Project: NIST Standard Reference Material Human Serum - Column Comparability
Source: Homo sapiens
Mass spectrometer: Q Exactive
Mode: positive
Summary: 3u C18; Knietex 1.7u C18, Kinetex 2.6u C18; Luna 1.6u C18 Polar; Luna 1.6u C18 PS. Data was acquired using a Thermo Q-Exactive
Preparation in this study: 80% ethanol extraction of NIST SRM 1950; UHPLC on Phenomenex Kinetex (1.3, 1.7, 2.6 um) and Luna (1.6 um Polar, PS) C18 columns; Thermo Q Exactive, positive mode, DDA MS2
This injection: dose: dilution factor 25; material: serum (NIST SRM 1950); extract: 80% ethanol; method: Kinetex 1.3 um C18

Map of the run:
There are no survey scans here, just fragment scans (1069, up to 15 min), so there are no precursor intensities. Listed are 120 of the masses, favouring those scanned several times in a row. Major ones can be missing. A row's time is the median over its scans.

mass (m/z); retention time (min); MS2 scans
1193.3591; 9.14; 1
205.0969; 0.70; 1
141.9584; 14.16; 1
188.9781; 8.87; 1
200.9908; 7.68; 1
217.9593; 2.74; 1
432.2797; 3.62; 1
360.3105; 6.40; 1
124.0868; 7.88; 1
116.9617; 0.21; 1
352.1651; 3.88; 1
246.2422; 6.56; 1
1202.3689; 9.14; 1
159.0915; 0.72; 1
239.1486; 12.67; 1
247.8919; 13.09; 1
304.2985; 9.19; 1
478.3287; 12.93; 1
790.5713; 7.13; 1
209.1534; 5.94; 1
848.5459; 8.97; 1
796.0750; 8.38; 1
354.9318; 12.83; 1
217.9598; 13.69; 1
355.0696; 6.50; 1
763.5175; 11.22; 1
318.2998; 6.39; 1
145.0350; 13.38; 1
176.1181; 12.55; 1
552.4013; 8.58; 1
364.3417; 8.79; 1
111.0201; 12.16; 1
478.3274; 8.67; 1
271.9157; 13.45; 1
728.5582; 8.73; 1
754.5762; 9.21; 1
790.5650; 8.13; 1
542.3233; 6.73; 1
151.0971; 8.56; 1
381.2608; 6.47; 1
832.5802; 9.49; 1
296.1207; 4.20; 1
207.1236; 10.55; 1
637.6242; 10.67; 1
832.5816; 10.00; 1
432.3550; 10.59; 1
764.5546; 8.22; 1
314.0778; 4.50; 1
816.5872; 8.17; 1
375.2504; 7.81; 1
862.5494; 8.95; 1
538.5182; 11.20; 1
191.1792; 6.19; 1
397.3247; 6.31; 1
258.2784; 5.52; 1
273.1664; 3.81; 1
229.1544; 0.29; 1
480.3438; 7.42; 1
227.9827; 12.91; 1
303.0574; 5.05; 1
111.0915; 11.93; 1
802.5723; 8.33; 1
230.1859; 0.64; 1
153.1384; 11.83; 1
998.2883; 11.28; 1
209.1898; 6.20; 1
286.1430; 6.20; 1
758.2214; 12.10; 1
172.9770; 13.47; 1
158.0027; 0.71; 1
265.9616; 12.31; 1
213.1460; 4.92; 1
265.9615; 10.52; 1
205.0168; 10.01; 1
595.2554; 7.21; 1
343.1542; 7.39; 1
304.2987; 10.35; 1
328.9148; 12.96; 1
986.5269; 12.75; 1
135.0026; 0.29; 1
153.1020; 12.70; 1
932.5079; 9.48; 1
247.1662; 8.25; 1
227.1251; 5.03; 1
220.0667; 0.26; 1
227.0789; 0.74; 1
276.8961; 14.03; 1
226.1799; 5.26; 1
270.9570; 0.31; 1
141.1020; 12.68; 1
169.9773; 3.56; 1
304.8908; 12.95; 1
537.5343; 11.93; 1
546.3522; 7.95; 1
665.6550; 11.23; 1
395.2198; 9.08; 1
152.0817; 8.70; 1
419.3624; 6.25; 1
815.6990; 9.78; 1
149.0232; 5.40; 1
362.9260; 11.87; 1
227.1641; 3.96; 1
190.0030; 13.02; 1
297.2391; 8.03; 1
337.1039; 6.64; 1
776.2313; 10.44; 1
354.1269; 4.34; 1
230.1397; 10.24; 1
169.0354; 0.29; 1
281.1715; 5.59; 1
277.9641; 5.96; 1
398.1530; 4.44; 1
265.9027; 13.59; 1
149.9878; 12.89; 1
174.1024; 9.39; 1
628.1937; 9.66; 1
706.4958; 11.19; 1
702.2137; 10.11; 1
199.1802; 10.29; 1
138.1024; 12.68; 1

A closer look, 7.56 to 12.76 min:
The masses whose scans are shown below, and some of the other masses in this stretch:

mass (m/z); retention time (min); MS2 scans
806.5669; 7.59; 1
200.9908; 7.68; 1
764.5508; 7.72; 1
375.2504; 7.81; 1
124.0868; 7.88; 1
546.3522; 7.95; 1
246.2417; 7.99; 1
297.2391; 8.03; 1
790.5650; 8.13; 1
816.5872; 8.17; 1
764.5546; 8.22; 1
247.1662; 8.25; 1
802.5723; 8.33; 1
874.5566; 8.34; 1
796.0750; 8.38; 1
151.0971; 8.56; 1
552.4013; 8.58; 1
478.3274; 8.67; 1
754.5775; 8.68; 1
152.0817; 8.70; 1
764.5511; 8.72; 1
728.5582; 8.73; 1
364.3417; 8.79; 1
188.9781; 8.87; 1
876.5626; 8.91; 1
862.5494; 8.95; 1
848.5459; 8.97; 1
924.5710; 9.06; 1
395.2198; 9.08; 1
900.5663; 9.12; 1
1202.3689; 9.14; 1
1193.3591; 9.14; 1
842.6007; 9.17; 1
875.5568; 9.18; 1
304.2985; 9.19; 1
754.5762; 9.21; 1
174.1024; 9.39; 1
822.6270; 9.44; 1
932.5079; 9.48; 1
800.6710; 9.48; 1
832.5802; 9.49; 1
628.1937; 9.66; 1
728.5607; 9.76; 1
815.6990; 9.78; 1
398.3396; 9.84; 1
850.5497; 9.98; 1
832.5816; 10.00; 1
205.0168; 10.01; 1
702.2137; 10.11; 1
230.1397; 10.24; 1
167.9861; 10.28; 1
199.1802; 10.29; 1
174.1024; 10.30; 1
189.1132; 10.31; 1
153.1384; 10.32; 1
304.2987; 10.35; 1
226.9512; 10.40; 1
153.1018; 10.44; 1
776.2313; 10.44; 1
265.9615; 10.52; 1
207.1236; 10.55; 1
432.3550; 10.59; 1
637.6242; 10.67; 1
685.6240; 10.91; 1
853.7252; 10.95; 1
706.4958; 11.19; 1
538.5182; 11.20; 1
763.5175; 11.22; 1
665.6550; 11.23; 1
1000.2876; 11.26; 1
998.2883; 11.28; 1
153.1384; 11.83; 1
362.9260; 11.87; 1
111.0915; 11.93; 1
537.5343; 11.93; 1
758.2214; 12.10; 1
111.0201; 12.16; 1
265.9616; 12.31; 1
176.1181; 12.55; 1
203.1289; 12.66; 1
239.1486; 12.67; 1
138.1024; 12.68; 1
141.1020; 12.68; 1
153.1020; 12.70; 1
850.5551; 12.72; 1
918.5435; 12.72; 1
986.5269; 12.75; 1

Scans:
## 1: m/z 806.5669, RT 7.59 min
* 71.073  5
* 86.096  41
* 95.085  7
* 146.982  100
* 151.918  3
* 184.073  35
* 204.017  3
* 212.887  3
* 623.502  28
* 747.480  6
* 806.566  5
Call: Ion formula probably C44H82NNaO8P+. Estimated probability 0.60. Class: Glycerophospholipids.
Peak assignments: 86.096 C5H12N+; 95.085 C7H11+; 146.982 C2H5NaO4P+; 806.566 precursor

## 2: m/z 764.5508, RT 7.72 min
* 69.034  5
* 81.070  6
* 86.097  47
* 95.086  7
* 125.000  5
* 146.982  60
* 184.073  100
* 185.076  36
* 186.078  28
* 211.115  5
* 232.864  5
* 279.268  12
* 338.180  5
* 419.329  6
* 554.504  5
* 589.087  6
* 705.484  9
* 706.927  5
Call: Ion formula probably C42H80NNaO7P+. Estimated probability 0.85. Class: Glycerophospholipids.
Peak assignments: 69.034 C4H5O+; 81.070 C6H9+; 86.097 C5H12N+; 95.086 C7H11+; 146.982 C2H5NaO4P+; 279.268 C19H35O+; 705.484 C39H71NaO7P+ loss of C3H9N

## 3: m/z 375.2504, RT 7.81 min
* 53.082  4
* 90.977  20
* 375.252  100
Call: Composition C21H36NaO4+; not identified further. Another ion of the same compound would help confirm this.

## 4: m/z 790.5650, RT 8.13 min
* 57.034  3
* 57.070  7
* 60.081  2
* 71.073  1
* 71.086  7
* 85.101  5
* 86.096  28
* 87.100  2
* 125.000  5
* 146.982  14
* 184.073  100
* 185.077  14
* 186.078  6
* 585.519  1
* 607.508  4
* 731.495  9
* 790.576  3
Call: No confident formula. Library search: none.

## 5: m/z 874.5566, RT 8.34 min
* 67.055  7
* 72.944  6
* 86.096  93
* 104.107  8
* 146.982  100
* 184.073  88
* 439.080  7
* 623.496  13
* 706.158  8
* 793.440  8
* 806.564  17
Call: No confident formula. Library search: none.

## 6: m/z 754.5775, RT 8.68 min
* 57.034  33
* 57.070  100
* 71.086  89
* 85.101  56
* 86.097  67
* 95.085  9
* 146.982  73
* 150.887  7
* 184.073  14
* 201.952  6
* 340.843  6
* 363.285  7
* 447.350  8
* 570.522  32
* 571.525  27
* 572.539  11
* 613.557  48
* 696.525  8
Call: No confident formula. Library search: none.

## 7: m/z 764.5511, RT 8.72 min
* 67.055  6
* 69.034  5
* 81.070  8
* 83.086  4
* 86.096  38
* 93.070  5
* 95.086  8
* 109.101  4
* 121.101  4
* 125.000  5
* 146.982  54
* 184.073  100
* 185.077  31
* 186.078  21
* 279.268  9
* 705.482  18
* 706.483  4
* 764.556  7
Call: Ion formula probably C42H80NNaO7P+. Estimated probability 0.85. Class: Glycerophospholipids.
Peak assignments: 67.055 C5H7+; 69.034 C4H5O+; 81.070 C6H9+; 83.086 C6H11+; 86.096 C5H12N+; 93.070 C7H9+; 95.086 C7H11+; 109.101 C8H13+; 146.982 C2H5NaO4P+; 279.268 C19H35O+; 705.482 C39H71NaO7P+ loss of C3H9N; 764.556 precursor

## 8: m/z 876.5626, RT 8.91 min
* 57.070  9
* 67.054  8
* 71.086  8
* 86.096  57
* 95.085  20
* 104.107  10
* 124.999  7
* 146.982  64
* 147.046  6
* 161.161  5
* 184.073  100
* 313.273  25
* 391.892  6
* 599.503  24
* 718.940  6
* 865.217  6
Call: No confident formula. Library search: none.

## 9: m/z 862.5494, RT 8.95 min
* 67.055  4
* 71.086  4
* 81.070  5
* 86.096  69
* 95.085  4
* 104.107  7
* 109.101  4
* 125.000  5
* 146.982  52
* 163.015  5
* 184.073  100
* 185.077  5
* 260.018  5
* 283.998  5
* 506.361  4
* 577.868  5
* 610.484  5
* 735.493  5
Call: No confident formula. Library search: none.

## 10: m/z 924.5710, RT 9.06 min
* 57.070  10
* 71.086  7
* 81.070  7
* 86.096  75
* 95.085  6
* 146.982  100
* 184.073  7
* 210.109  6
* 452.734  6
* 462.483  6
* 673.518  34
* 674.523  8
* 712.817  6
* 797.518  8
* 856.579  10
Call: No confident formula. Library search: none.

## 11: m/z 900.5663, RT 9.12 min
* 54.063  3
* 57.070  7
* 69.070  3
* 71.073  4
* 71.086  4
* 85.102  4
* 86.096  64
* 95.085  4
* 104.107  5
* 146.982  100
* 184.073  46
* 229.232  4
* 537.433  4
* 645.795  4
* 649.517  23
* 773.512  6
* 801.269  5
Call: No confident formula. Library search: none.

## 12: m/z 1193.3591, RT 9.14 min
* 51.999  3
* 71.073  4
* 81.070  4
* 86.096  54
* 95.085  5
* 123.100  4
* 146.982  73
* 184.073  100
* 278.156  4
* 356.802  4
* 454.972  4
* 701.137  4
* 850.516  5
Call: No confident formula. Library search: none.

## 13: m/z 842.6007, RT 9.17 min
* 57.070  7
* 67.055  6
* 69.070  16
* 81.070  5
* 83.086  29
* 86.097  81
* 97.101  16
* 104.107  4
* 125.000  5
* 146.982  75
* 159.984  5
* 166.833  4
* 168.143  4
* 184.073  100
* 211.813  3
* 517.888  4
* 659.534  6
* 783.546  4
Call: No confident formula. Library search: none.

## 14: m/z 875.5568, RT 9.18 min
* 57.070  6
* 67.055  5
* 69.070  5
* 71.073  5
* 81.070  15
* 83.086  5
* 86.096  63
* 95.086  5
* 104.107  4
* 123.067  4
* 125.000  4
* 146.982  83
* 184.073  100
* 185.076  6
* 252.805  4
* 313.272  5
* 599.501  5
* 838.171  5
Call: No confident formula. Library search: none.

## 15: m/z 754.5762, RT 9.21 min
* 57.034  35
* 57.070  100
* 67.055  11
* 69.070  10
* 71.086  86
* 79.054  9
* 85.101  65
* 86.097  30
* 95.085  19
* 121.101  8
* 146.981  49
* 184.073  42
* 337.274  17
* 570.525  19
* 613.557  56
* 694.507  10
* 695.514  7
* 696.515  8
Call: Neutral losses: C2H8NO4P to 613.557. Tentative formulas, best first: C50H76NO4+, score 0.33. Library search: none.

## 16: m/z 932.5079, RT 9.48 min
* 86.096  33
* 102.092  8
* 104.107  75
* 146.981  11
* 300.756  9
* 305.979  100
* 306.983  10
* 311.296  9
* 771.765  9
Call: No confident formula. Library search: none.

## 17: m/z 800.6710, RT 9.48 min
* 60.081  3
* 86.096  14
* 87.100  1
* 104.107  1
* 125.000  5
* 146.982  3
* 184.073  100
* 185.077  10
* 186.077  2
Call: [M+H]+ of SM 41:2;O2, C46H91N2O6P. The selected precursor is its M+1 isotope peak. Estimated probability 0.92.

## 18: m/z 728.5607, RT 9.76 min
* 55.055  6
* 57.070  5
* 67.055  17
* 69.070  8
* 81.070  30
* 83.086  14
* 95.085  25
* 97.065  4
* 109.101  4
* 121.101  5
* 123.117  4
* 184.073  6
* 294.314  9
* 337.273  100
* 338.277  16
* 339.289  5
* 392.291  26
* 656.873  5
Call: Ion formula probably C41H79NO7P+. A better scan would help confirm this. Estimated probability 0.77.
Peak assignments: 55.055 C4H7+; 57.070 C4H9+; 67.055 C5H7+; 69.070 C5H9+; 81.070 C6H9+; 83.086 C6H11+; 95.085 C7H11+; 97.065 C6H9O+; 109.101 C8H13+; 121.101 C9H13+; 123.117 C9H15+; 184.073 C5H15NO4P+; 294.314 C20H40N+; 337.273 C21H37O3+; 339.289 C21H39O3+; 392.291 C20H43NO4P+

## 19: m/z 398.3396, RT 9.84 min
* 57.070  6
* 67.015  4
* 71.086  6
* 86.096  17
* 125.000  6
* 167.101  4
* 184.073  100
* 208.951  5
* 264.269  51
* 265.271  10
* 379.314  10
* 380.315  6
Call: No confident formula. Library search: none.

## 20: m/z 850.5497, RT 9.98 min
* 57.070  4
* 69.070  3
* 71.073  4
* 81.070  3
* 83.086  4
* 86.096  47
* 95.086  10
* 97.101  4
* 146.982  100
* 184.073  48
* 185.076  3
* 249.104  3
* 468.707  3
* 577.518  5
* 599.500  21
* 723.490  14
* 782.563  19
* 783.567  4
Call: No confident formula. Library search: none.

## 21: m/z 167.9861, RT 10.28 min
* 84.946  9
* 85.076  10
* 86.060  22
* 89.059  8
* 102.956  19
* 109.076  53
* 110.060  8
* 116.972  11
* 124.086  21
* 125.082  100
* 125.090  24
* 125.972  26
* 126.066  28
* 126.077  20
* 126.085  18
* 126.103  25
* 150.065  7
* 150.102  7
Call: No confident formula. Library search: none.

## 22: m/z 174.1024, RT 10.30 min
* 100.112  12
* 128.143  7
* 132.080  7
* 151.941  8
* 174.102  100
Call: Ion formula probably C10H12N3+. A better scan would help confirm this.

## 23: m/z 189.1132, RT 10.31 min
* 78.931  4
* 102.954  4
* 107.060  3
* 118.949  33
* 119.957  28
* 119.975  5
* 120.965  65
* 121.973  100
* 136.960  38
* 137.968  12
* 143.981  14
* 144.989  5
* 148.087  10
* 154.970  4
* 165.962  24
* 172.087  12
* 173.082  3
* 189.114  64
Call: Reads as inorganic or metal-containing ion. Estimated probability 0.80.

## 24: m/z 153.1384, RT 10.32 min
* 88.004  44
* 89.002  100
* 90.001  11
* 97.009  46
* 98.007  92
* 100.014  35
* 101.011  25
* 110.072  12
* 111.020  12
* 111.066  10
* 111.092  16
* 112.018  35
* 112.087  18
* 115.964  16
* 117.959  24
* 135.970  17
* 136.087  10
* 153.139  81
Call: Composition C9H17N2+; not identified further. Another ion of the same compound would help confirm this. Much of the strong signal is not assigned to this ion.

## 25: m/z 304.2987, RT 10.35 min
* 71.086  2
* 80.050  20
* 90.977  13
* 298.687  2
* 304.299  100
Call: Composition C21H38N+; not identified further. Estimated probability 0.95. Class: Pyridines and derivatives. A better scan would help confirm this.
Peak assignments: 71.086 C5H11+; 80.050 C5H6N+; 304.299 precursor

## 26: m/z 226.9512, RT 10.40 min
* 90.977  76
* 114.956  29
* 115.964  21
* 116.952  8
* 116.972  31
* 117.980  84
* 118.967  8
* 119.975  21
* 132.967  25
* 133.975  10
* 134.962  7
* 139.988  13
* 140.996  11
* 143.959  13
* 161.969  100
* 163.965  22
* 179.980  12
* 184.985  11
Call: Reads as salt cluster ion. Estimated probability 0.80.

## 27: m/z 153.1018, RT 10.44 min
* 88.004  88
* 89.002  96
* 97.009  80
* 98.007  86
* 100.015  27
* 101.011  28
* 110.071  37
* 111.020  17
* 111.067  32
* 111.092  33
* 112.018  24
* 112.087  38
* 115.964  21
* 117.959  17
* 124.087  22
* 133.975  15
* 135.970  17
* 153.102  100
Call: Neutral losses: C2H2O to 111.092. No confident formula. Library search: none.

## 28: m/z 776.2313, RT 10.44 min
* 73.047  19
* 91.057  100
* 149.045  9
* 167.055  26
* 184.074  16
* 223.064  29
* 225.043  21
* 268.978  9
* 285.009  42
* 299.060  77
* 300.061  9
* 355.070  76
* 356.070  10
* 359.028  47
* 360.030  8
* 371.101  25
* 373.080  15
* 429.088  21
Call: Reads as siloxane background ion. Estimated probability 0.95.

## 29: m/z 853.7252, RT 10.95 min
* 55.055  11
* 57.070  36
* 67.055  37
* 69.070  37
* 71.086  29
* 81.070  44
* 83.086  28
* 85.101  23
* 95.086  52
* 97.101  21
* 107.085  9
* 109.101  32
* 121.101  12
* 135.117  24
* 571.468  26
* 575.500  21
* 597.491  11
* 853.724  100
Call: C53H98NaO6+; most likely C53H98O6 as [M+Na]+. No structure assigned. Estimated probability 0.72. Class: Glycerolipids.
Peak assignments: 55.055 C4H7+; 57.070 C4H9+; 67.055 C5H7+; 69.070 C5H9+; 71.086 C5H11+; 81.070 C6H9+; 83.086 C6H11+; 85.101 C6H13+; 95.086 C7H11+; 97.101 C7H13+; 107.085 C8H11+; 109.101 C8H13+; 121.101 C9H13+; 135.117 C10H15+; 571.468 C35H64NaO4+; 575.500 C35H68NaO4+; 853.724 precursor

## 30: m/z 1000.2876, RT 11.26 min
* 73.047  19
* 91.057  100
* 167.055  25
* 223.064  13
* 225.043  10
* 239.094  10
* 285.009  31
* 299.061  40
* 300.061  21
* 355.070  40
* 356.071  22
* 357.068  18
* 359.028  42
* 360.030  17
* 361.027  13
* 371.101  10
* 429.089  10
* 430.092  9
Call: Reads as siloxane background ion. Estimated probability 0.95.

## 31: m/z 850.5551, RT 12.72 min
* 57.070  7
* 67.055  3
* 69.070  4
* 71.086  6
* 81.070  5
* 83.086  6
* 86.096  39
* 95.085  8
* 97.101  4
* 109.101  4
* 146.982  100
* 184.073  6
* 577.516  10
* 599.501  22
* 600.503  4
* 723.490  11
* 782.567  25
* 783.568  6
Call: No confident formula. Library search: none.

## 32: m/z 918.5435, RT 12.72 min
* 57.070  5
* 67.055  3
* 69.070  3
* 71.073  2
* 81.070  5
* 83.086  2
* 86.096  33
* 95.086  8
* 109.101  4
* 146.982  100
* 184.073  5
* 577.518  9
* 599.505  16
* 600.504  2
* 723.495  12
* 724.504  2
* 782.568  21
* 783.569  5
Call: No confident formula. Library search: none.

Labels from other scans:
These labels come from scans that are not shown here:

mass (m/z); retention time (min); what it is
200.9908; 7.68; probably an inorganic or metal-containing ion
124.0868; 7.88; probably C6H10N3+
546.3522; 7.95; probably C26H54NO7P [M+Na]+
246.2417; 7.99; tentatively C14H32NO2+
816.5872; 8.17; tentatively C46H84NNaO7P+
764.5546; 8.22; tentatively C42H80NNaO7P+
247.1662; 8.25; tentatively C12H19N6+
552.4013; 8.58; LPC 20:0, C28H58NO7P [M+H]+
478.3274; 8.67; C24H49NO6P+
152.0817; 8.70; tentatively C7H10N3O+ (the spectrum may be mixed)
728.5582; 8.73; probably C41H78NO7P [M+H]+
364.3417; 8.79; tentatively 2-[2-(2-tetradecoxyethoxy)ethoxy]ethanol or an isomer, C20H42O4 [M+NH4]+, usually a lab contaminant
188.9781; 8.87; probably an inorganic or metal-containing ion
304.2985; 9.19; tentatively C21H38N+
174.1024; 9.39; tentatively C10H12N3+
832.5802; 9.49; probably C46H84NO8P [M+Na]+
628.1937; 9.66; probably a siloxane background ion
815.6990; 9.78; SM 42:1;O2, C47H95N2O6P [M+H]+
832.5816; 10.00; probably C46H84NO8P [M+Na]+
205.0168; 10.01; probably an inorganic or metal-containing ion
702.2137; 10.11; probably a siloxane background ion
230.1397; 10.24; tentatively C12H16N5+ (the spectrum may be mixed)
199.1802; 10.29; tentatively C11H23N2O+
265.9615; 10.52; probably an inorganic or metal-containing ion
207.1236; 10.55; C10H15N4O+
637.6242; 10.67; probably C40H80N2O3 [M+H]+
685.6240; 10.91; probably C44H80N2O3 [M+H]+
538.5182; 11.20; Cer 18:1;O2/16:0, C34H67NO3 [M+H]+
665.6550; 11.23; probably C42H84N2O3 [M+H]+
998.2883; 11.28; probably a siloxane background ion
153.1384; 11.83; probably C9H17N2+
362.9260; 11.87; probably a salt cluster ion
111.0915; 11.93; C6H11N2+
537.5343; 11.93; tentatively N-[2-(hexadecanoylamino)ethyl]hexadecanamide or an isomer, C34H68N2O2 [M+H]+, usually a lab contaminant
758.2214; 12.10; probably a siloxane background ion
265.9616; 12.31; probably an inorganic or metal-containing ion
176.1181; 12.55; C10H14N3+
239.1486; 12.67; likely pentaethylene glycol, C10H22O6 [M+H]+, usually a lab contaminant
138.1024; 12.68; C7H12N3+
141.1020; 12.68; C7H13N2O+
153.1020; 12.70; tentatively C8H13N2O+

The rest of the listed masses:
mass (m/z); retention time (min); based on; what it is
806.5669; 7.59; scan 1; tentatively C44H82NNaO8P+
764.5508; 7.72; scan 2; tentatively C42H80NNaO7P+
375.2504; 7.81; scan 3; probably C21H36NaO4+
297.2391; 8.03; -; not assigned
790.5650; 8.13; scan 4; not assigned
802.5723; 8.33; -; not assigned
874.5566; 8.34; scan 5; not assigned
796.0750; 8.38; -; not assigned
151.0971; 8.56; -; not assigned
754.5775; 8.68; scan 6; not assigned
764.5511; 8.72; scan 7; tentatively C42H80NNaO7P+
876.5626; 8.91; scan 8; not assigned
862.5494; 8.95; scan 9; not assigned
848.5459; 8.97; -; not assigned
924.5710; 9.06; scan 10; not assigned
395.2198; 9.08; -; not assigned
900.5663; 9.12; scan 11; not assigned
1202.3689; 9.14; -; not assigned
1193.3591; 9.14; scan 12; not assigned
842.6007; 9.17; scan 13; not assigned
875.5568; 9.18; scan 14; not assigned
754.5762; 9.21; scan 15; not assigned
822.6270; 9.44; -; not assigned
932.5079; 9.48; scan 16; not assigned
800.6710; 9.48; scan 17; perhaps an isotope peak of C46H92N2O6P+
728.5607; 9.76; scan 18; tentatively C41H79NO7P+
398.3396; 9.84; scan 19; not assigned
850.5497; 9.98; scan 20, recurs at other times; not assigned (perhaps background, or a peak's tail)
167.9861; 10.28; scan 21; not assigned
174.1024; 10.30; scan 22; tentatively C10H12N3+
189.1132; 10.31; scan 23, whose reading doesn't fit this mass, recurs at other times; not assigned (perhaps background, or a peak's tail)
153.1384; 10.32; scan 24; probably C9H17N2+ (the spectrum may be mixed)
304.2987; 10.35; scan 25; probably C21H38N+
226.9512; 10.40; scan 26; probably a salt cluster ion
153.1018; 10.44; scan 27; not assigned
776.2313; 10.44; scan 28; probably a siloxane background ion
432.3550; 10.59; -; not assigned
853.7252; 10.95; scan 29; probably C53H98O6 [M+Na]+
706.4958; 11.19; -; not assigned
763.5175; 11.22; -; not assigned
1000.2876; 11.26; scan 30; probably a siloxane background ion
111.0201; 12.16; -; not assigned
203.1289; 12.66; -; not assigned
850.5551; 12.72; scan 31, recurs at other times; not assigned (perhaps background, or a peak's tail)
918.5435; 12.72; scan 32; not assigned
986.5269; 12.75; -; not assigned